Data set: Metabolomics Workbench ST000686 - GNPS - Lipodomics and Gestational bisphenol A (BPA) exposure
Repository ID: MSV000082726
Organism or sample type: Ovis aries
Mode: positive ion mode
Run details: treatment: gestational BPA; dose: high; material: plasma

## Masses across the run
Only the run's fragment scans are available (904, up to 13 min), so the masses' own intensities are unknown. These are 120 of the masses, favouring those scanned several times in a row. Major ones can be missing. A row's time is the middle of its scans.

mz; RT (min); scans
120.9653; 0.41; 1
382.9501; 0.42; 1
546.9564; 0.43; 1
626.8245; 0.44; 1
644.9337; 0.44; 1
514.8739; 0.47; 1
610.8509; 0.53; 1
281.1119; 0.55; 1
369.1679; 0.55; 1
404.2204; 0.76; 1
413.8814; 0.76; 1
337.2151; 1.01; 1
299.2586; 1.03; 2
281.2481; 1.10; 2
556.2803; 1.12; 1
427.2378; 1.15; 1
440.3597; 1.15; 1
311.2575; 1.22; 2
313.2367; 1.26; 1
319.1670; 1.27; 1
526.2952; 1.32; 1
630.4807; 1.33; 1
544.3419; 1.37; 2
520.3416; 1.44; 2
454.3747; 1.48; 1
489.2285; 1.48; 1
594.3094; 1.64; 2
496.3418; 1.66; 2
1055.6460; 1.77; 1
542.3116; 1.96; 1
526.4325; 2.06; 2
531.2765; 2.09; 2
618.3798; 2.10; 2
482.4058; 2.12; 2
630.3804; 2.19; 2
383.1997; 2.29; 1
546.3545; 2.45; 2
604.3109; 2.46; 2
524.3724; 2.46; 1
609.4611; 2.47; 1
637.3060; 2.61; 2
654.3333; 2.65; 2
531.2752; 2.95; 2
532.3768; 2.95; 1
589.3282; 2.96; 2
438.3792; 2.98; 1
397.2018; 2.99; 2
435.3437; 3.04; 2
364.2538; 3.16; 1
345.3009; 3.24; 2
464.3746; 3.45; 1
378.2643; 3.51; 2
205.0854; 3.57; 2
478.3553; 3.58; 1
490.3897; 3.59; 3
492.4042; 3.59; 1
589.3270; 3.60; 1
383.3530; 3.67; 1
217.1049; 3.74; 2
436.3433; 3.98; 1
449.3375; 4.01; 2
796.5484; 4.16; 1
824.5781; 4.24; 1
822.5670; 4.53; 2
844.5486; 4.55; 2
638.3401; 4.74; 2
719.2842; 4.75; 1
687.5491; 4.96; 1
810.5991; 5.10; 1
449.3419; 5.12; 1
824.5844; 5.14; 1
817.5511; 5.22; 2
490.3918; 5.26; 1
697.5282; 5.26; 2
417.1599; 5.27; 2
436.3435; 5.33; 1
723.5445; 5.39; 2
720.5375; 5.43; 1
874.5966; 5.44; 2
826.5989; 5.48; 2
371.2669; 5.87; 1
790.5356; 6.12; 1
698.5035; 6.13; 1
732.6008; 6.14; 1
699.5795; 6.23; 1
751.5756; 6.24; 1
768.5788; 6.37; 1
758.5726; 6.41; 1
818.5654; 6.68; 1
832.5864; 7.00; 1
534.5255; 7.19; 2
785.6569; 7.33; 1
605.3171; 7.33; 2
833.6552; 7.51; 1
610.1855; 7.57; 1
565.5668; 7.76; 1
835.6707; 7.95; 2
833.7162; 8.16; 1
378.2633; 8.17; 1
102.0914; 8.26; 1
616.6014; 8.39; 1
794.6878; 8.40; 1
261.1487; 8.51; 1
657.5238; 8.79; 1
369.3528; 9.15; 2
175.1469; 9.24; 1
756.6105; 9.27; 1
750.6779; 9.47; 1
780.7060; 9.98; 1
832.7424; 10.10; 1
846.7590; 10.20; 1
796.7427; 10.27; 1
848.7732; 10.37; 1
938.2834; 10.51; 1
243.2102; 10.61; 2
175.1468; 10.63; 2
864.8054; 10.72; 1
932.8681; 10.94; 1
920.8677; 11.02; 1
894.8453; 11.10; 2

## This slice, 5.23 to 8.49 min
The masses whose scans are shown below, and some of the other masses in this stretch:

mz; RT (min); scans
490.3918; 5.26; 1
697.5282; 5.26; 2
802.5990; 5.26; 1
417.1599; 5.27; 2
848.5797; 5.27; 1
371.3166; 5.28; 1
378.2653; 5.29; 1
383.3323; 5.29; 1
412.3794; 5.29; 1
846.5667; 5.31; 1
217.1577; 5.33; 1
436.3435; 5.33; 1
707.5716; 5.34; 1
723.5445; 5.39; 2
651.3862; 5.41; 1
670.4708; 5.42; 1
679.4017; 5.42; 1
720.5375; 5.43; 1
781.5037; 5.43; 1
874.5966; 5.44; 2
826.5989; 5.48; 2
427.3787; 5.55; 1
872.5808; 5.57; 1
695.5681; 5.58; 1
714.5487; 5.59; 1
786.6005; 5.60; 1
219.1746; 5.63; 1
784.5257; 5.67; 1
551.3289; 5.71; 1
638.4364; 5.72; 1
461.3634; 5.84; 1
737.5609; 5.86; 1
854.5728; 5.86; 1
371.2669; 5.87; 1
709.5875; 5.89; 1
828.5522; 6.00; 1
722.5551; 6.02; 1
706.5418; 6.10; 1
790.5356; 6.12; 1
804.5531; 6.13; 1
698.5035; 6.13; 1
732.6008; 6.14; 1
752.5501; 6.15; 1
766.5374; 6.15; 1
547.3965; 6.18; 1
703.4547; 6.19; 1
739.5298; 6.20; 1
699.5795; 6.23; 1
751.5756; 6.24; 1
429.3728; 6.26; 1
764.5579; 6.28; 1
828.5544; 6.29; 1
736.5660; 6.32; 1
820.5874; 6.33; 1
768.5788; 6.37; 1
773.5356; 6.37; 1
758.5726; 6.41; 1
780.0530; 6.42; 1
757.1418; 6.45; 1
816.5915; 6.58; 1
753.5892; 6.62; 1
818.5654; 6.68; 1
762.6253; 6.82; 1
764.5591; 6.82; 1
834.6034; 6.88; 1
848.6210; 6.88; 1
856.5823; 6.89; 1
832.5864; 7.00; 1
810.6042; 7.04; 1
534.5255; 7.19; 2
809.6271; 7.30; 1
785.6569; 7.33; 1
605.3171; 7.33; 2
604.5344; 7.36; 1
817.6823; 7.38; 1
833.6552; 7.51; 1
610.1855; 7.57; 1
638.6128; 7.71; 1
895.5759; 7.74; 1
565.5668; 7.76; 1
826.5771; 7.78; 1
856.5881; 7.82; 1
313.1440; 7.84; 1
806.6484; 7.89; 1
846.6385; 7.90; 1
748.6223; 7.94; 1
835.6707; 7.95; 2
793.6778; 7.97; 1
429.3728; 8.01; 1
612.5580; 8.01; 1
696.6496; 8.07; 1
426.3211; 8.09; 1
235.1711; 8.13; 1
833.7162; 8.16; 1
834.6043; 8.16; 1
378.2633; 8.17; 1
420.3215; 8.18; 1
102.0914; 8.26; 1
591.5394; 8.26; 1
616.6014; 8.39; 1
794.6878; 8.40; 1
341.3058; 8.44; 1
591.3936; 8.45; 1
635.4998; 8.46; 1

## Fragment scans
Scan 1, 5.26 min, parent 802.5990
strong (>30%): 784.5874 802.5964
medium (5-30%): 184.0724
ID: Tentatively the lipid PC 36:2;O (C44H84NO9P, [M+H]+).
Peak assignments: 802.5964: C44H85NO9P+ (precursor) | 784.5874: C44H83NO8P+ (H2O lost) | 184.0724: C5H15NO4P+

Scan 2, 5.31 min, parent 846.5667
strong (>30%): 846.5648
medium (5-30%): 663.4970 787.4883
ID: Elutes with scan 1, and together they fit one molecule, C44H84NO9P, as [M+H]+ there and [M+2Na-H]+ here. Going by this scan only: Ion C46H82NNaO9P+, likely [M+Na]+ of C46H82NO9P; structure open. Class: Glycerophospholipids.
Peak assignments: 846.5648: C46H82NNaO9P+ (precursor) | 787.4883: C43H73NaO9P+ (C3H9N lost)

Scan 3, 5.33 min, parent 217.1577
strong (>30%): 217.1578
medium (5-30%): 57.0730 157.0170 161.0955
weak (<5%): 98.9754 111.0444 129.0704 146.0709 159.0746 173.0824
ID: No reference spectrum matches. Candidate ion formulas, none certain: C15H21O+ 0.25. Mass differences fit C4H8 to 161.0955. By mass alone: 129.0704 C10H9+.

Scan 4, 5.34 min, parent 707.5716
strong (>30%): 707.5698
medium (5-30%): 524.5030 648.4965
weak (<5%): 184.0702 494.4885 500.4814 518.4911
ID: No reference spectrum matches. Candidate ion formulas, none certain: C38H80N2O7P+ 0.17; C45H75N2O4+ 0.12. Mass differences fit C3H9N to 648.4965.

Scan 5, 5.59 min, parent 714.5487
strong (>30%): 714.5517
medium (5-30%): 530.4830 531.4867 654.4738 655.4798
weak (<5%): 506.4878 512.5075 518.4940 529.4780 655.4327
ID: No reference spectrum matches. Candidate ion formulas, none certain: C40H76NO9+ 0.13.

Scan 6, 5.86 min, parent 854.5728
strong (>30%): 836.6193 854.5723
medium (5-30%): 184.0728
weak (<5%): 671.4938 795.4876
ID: Ion formula probably C50H81NO8P+.

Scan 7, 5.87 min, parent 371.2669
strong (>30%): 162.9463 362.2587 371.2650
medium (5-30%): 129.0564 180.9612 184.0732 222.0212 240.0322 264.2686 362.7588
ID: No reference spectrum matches. Formula: undetermined.

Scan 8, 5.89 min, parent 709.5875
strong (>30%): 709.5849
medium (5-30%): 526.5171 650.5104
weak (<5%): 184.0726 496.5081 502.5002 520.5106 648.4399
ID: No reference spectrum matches. Candidate ion formulas, none certain: C45H77N2O4+ 0.11; C38H82N2O7P+ 0.10. Mass differences fit C3H9N to 650.5104.

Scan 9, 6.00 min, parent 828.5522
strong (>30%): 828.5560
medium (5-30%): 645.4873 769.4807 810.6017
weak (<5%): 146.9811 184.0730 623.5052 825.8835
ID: Ion C46H80NNaO8P+, likely [M+Na]+ of C46H80NO8P; structure open. Class: Glycerophospholipids.
Peak assignments: 828.5560: C46H80NNaO8P+ (precursor) | 769.4807: C43H71NaO8P+ (C3H9N lost) | 146.9811: C2H5NaO4P+

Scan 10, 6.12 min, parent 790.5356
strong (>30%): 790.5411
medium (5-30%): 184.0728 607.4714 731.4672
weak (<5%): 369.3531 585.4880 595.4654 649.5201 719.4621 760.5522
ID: Ion formula probably C43H78NNaO8P+. This ion alone may not settle the call.
Peak assignments: 790.5411: C43H78NNaO8P+ (precursor) | 731.4672: C40H69NaO8P+ (C3H9N lost) | 719.4621: C39H69NaO8P+ (C4H9N lost) | 369.3531: C27H45+

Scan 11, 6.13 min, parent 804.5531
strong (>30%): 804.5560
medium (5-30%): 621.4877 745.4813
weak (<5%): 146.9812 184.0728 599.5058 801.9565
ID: Ion C44H80NNaO8P+, likely [M+Na]+ of C44H80NO8P; structure open. Class: Glycerophospholipids.
Peak assignments: 804.5560: C44H80NNaO8P+ (precursor) | 745.4813: C41H71NaO8P+ (C3H9N lost) | 146.9812: C2H5NaO4P+

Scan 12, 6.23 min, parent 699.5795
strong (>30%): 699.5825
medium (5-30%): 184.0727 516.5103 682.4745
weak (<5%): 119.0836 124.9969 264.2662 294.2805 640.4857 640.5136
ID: Tentatively the lipid SM 35:1;O2 (C40H81N2O6P, [M+H-H2O]+).
Peak assignments: 699.5825: C40H80N2O5P+ (precursor) | 516.5103: C35H66NO+ | 294.2805: C19H36NO+ | 264.2662: C18H34N+ | 184.0727: C5H15NO4P+

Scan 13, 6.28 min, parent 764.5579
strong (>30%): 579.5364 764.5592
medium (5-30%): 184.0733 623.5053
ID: Ion C44H79NO7P+, likely [M+H]+ of C44H78NO7P; structure open. Class: Glycerophospholipids.
Peak assignments: 764.5592: C44H79NO7P+ (precursor) | 579.5364: C37H71O4+ | 184.0733: C5H15NO4P+

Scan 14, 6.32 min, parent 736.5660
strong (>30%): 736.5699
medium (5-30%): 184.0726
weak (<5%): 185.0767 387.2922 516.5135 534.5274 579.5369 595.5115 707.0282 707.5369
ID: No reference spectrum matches. Candidate ion formulas, none certain: C41H79NNaO8+ 0.10.

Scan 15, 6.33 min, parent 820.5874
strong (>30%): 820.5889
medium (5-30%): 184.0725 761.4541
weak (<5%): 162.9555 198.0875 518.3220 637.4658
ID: Ion formula probably C47H83NO8P+.
Peak assignments: 820.5889: C47H83NO8P+ (precursor) | 198.0875: C6H17NO4P+ | 184.0725: C5H15NO4P+

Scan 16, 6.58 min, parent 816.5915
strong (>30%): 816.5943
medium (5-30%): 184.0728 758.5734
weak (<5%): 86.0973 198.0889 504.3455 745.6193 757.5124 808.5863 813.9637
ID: Ion C48H83NO7P+, likely [M+H]+ of C48H82NO7P; structure open.
Peak assignments: 816.5943: C48H83NO7P+ (precursor) | 757.5124: C45H74O7P+ (C3H9N lost) | 198.0889: C6H17NO4P+ | 184.0728: C5H15NO4P+ | 86.0973: C5H12N+

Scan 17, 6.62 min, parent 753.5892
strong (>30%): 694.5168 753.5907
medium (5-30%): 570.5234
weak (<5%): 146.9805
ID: Probably SM 36:1;O2, C41H83N2O6P, as [M+Na]+.
Peak assignments: 753.5907: C41H83N2NaO6P+ (precursor) | 694.5168: C38H74NNaO6P+ (C3H9N lost)

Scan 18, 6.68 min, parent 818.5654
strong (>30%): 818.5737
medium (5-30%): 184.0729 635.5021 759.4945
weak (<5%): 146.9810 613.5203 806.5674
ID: Ion C45H82NNaO8P+, likely [M+Na]+ of C45H82NO8P; structure open. A better scan would help confirm this.
Peak assignments: 818.5737: C45H82NNaO8P+ (precursor) | 759.4945: C42H73NaO8P+ (C3H9N lost) | 146.9810: C2H5NaO4P+

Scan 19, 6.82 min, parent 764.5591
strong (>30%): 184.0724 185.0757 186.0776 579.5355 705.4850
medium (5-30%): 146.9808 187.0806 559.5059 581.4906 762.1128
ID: Ion formula probably C42H80NNaO7P+. Class: Glycerophospholipids.
Peak assignments: 705.4850: C39H71NaO7P+ (C3H9N lost) | 146.9808: C2H5NaO4P+

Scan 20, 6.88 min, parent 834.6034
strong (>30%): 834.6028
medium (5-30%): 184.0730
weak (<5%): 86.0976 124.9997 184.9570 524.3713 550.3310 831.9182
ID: Level 3: PC 40:6 | C48H84NO8P | [M+H]+. Sum composition; the individual chains are not resolved.
Peak assignments: 834.6028: C48H85NO8P+ (precursor) | 184.0730: C5H15NO4P+ | 124.9997: C2H6O4P+

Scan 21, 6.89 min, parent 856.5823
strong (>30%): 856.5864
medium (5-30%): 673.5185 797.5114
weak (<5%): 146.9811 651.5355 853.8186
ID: Appears at about the same time as scan 20, and the two masses fit one molecule, C48H84NO8P, as [M+H]+ there and [M+Na]+ here. So this ion is probably C48H84NNaO8P+.
Peak assignments: 856.5864: C48H84NNaO8P+ (precursor) | 797.5114: C45H75NaO8P+ (C3H9N lost)

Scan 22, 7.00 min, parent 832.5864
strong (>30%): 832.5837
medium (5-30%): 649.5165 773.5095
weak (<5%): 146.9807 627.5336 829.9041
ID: Ion C46H84NNaO8P+, likely [M+Na]+ of C46H84NO8P; structure open. Class: Glycerophospholipids.
Peak assignments: 832.5837: C46H84NNaO8P+ (precursor) | 773.5095: C43H75NaO8P+ (C3H9N lost) | 146.9807: C2H5NaO4P+

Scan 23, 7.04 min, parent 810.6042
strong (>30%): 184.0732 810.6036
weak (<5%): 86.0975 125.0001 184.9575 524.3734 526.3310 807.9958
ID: Comes out with scan 22, and together they fit one molecule, C46H84NO8P, as [M+Na]+ there and [M+H]+ here. Fragments are those of a phosphatidylcholine. Mass fits PC 38:4, C46H84NO8P, as [M+H]+.
Peak assignments: 810.6036: C46H85NO8P+ (precursor) | 524.3734: C26H55NO7P+ | 184.0732: C5H15NO4P+ | 125.0001: C2H6O4P+

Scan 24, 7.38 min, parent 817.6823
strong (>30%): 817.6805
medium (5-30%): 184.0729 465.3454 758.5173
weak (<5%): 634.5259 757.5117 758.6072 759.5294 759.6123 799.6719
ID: Probably SM 41:1;O3, C46H93N2O7P, as [M+H]+.
Peak assignments: 817.6805: C46H94N2O7P+ (precursor) | 799.6719: C46H92N2O6P+ (H2O lost) | 758.6072: C43H85NO7P+ (C3H9N lost) | 465.3454: C23H50N2O5P+ | 184.0729: C5H15NO4P+

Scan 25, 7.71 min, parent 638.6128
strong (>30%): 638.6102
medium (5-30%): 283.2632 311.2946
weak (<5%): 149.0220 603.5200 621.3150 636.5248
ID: Ion formula probably C40H80NO4+. Class: Fatty Acyls.
Peak assignments: 638.6102: C40H80NO4+ (precursor) | 311.2946: C20H39O2+ | 283.2632: C18H35O2+

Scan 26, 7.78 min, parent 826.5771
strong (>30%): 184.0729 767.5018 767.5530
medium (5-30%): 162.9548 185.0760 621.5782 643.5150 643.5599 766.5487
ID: Ion formula probably C47H82NNaO7P+. Class: Glycerophospholipids. This ion alone may not settle the call.
Peak assignments: 767.5018: C44H73NaO7P+ (C3H9N lost) | 766.5487: C45H78NNaO5P+ (C2H4O2 lost)

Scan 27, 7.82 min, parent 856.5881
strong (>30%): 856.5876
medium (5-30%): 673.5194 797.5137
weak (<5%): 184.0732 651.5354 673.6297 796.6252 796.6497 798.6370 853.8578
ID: Ion C48H84NNaO8P+, likely [M+Na]+ of C48H84NO8P; structure open. Class: Glycerophospholipids.
Peak assignments: 856.5876: C48H84NNaO8P+ (precursor) | 797.5137: C45H75NaO8P+ (C3H9N lost) | 673.6297: C46H82NaO+

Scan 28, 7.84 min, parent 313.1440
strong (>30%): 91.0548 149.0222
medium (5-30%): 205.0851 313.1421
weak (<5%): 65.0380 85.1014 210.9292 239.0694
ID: [M+H]+ of C19H20O4; probably Benzyl butyl phthalate, CCCCOC(=O)c1ccccc1C(=O)OCc1ccccc1 or a near isomer. Class: Benzene and substituted derivatives.
Candidates for C19H20O4 [M+H]+, with the chance of each: 0.45 Benzyl butyl phthalate, CCCCOC(=O)c1ccccc1C(=O)OCc1ccccc1 | 0.55 not listed
Peak assignments: 313.1421: C19H21O4+ (precursor) | 205.0851: C12H13O3+ | 149.0222: C8H5O3+ | 91.0548: C7H7+

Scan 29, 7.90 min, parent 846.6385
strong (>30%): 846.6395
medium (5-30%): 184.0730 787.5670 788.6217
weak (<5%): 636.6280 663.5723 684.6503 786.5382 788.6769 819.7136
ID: Probably PC O-40:4, C48H90NO7P, as [M+Na]+. A better scan would help confirm this.
Peak assignments: 846.6395: C48H90NNaO7P+ (precursor) | 788.6217: C46H88NNaO5P+ (C2H2O2 lost) | 787.5670: C45H81NaO7P+ (C3H9N lost) | 636.6280: C41H82NO3+

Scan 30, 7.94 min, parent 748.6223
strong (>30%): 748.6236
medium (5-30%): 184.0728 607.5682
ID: Ion C42H87NO7P+, likely [M+H]+ of C42H86NO7P; structure open. Class: Glycerophospholipids. A better scan would help confirm this.
Peak assignments: 748.6236: C42H87NO7P+ (precursor) | 607.5682: C39H75O4+ | 184.0728: C5H15NO4P+

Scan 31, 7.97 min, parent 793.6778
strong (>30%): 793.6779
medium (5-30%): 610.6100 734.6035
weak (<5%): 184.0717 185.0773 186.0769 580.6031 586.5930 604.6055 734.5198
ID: Tentatively the lipid HexCer 42:2;O2 (C48H91NO8, [M+H-H2O]+). What was isolated is the M+1 isotope of that ion.

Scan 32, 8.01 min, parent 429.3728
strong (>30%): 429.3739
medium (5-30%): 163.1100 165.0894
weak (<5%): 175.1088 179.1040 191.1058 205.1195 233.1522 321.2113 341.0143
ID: Ion formula probably C29H49O2+.
Peak assignments: 429.3739: C29H49O2+ (precursor) | 233.1522: C15H21O2+ | 191.1058: C12H15O2+ | 165.0894: C10H13O2+

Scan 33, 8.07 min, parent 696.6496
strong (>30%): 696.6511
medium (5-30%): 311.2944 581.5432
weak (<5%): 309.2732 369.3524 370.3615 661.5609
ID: Ion formula probably C43H86NO5+.
Candidates, with the chance of each: 0.41 2-hydroxyethyl-methyl-bis(2-octadecanoyloxyethyl)azanium, CCCCCCCCCCCCCCCCCC(=O)OCC[N+](C)(CCO)CCOC(=O)CCCCCCCCCCCCCCCCC as [M]+ | 0.04 CCCCCCCCCCCCCCCCCC(=O)OCCN(CCCO)CCOC(=O)CCCCCCCCCCCCCCCCC as [M+H]+ | 0.55 not listed
Peak assignments: 696.6511: C43H86NO5+ (precursor) | 369.3524: C27H45+ | 311.2944: C20H39O2+

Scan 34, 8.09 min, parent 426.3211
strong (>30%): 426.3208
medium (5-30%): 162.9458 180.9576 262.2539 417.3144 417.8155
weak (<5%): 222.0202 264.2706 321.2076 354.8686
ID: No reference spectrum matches. Formula: undetermined.

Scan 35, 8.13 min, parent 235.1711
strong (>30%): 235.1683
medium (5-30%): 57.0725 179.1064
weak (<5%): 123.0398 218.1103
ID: [M+H]+ of C15H22O2, probably 3,5-Ditert-butyl-4-hydroxybenzaldehyde, CC(C)(C)c1cc(C=O)cc(C(C)(C)C)c1O. A better scan would help confirm this.
Candidates for C15H22O2 [M+H]+, with the chance of each: 0.77 3,5-Ditert-butyl-4-hydroxybenzaldehyde, CC(C)(C)c1cc(C=O)cc(C(C)(C)C)c1O | 0.05 3,5-Di-tert-butylsalicylaldehyde, CC(C)(C)c1cc(C=O)c(O)c(C(C)(C)C)c1 | 0.18 not listed
Peak assignments: 235.1683: C15H23O2+ (precursor) | 179.1064: C11H15O2+ (piece *c1cc(C=O)cc(C(C)(C)C)c1O)

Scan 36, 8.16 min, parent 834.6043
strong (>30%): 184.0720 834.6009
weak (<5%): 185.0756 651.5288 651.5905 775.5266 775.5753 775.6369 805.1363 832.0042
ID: Ion C48H85NO8P+, likely [M+H]+ of C48H84NO8P; structure open.
Peak assignments: 834.6009: C48H85NO8P+ (precursor) | 775.5266: C45H76O8P+ (C3H9N lost) | 184.0720: C5H15NO4P+

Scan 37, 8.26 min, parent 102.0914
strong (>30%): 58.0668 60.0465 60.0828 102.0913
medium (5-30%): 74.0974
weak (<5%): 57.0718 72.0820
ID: Ion formula probably C5H12NO+.

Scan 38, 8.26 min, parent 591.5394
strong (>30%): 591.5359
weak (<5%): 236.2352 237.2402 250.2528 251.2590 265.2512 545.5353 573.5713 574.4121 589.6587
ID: Ion formula probably C38H71O4+. A better scan would help confirm this.

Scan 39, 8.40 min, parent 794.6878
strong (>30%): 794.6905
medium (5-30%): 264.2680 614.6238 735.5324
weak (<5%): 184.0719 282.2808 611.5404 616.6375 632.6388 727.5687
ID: Composition C48H92NO7+; not identified further.
Peak assignments: 794.6905: C48H92NO7+ (precursor) | 632.6388: C42H82NO2+ | 616.6375: C42H82NO+ | 614.6238: C42H80NO+ | 282.2808: C18H36NO+ | 264.2680: C18H34N+

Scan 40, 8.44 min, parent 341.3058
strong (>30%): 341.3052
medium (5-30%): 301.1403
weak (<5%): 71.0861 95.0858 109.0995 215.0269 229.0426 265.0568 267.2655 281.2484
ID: Ion formula probably C21H41O3+.

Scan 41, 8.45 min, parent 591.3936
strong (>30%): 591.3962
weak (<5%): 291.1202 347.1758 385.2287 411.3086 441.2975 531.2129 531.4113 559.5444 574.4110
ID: Ion formula probably C38H56O3P+. A better scan would help confirm this.

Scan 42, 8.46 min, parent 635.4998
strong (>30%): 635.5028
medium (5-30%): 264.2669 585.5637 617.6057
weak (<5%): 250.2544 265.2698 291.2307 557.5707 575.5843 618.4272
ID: Ion formula probably C37H72KO5+. This ion alone may not settle the call.

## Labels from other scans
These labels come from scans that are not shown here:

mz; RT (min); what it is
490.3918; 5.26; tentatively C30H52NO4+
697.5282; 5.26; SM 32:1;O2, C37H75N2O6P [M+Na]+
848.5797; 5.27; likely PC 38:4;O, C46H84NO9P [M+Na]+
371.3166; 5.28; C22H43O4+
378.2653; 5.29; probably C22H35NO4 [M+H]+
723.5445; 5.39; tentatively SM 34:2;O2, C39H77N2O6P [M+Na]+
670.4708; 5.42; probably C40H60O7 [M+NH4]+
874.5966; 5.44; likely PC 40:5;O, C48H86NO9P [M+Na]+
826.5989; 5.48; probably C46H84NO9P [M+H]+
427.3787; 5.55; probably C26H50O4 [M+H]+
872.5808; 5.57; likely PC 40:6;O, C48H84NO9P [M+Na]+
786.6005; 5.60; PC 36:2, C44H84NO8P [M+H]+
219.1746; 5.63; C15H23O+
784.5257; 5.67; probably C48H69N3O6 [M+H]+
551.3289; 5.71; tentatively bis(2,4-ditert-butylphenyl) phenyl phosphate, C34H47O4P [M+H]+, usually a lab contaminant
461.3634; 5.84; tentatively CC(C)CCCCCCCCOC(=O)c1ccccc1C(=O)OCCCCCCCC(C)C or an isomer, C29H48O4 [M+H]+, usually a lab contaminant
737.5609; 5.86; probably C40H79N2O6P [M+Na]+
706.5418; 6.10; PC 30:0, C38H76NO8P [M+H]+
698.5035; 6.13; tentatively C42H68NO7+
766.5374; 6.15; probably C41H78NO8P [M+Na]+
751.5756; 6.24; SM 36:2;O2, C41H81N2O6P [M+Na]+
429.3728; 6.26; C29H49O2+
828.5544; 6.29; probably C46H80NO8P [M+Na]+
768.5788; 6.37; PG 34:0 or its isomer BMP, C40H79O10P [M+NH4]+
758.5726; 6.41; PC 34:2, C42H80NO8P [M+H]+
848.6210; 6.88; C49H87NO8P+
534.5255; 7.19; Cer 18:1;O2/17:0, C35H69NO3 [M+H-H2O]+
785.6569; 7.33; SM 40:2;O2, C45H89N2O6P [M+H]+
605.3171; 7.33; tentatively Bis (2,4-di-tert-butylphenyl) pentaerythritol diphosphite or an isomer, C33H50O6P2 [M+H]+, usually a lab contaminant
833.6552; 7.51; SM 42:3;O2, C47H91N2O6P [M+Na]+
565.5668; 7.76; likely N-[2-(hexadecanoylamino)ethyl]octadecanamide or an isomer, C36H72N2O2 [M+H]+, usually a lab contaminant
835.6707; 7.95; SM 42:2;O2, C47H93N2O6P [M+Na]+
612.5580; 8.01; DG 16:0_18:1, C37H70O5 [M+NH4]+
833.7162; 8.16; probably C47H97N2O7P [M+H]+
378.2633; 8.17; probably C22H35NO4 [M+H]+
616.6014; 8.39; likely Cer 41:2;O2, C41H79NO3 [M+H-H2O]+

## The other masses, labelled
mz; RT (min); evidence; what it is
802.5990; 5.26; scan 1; tentatively PC 36:2;O, C44H84NO9P [M+H]+
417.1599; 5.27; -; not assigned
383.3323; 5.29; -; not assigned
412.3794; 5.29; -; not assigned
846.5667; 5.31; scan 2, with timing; probably C46H82NO9P [M+Na]+, though it may just be [M+2Na-H]+ of the molecule that gives 802.5990 (tentatively PC 36:2;O)
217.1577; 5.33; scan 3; not assigned
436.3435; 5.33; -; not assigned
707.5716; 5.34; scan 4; not assigned
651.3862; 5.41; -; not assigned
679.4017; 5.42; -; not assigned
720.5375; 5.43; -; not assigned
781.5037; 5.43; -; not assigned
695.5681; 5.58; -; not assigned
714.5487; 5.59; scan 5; not assigned
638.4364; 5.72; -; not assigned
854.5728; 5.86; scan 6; tentatively C50H81NO8P+
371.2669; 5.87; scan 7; not assigned
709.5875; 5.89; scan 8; not assigned
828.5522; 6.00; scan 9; probably C46H80NO8P [M+Na]+
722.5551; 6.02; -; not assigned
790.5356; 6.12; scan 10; tentatively C43H78NNaO8P+
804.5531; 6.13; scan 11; probably C44H80NO8P [M+Na]+
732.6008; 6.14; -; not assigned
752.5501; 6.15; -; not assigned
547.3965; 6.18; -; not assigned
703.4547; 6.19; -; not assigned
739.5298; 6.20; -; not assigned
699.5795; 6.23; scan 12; tentatively SM 35:1;O2, C40H81N2O6P [M+H-H2O]+
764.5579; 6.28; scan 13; probably C44H78NO7P [M+H]+
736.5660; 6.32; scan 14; not assigned
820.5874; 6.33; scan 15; tentatively C47H83NO8P+
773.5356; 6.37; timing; probably [M+Na]+ of the molecule that gives 768.5788 (PG 34:0 or its isomer BMP)
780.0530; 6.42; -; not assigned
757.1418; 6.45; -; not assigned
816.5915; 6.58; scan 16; probably C48H82NO7P [M+H]+
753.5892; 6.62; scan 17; likely SM 36:1;O2, C41H83N2O6P [M+Na]+
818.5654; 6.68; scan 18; probably C45H82NO8P [M+Na]+
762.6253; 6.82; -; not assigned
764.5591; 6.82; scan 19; tentatively C42H80NNaO7P+
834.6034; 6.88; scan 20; PC 40:6, C48H84NO8P [M+H]+
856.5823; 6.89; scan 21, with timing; probably [M+Na]+ of the molecule that gives 834.6034 (PC 40:6)
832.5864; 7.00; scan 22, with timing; probably [M+Na]+ of the molecule that gives 810.6042 (PC 38:4)
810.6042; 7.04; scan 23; PC 38:4, C46H84NO8P [M+H]+
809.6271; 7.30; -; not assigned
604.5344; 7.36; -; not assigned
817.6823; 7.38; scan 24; likely SM 41:1;O3, C46H93N2O7P [M+H]+
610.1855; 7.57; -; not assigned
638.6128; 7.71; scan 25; tentatively C40H80NO4+
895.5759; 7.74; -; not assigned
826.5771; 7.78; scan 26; tentatively C47H82NNaO7P+
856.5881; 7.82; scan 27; probably C48H84NO8P [M+Na]+
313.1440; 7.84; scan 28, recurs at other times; likely Benzyl butyl phthalate or an isomer, C19H20O4 [M+H]+, usually a lab contaminant (perhaps background, or a peak's tail)
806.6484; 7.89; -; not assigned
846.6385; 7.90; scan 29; likely PC O-40:4, C48H90NO7P [M+Na]+
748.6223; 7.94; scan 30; probably C42H86NO7P [M+H]+
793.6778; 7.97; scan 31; perhaps an isotope peak of C48H90NO7+
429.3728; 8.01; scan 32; tentatively C29H49O2+
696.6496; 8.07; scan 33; tentatively C43H86NO5+
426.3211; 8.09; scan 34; not assigned
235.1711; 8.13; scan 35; likely 3,5-Ditert-butyl-4-hydroxybenzaldehyde, C15H22O2 [M+H]+, usually a lab contaminant
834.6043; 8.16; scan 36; probably C48H84NO8P [M+H]+
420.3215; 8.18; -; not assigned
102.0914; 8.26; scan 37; tentatively C5H12NO+
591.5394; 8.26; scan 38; tentatively C38H71O4+
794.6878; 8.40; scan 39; C48H92NO7+
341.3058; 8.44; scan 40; tentatively C21H41O3+
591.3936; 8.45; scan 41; tentatively C38H56O3P+
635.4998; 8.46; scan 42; tentatively C37H72KO5+

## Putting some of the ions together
- At 6.37 min, 2 masses probably come from one molecule, PG 34:0 or its isomer BMP (C40H79O10P): 768.5788 [M+NH4]+ and 773.5356 [M+Na]+.
- At 6.88 min, 2 masses probably come from one molecule, PC 40:6 (C48H84NO8P): 834.6034 [M+H]+ and 856.5823 [M+Na]+.
- At 7.04 min, 2 masses probably come from one molecule, PC 38:4 (C46H84NO8P): 810.6042 [M+H]+ and 832.5864 [M+Na]+.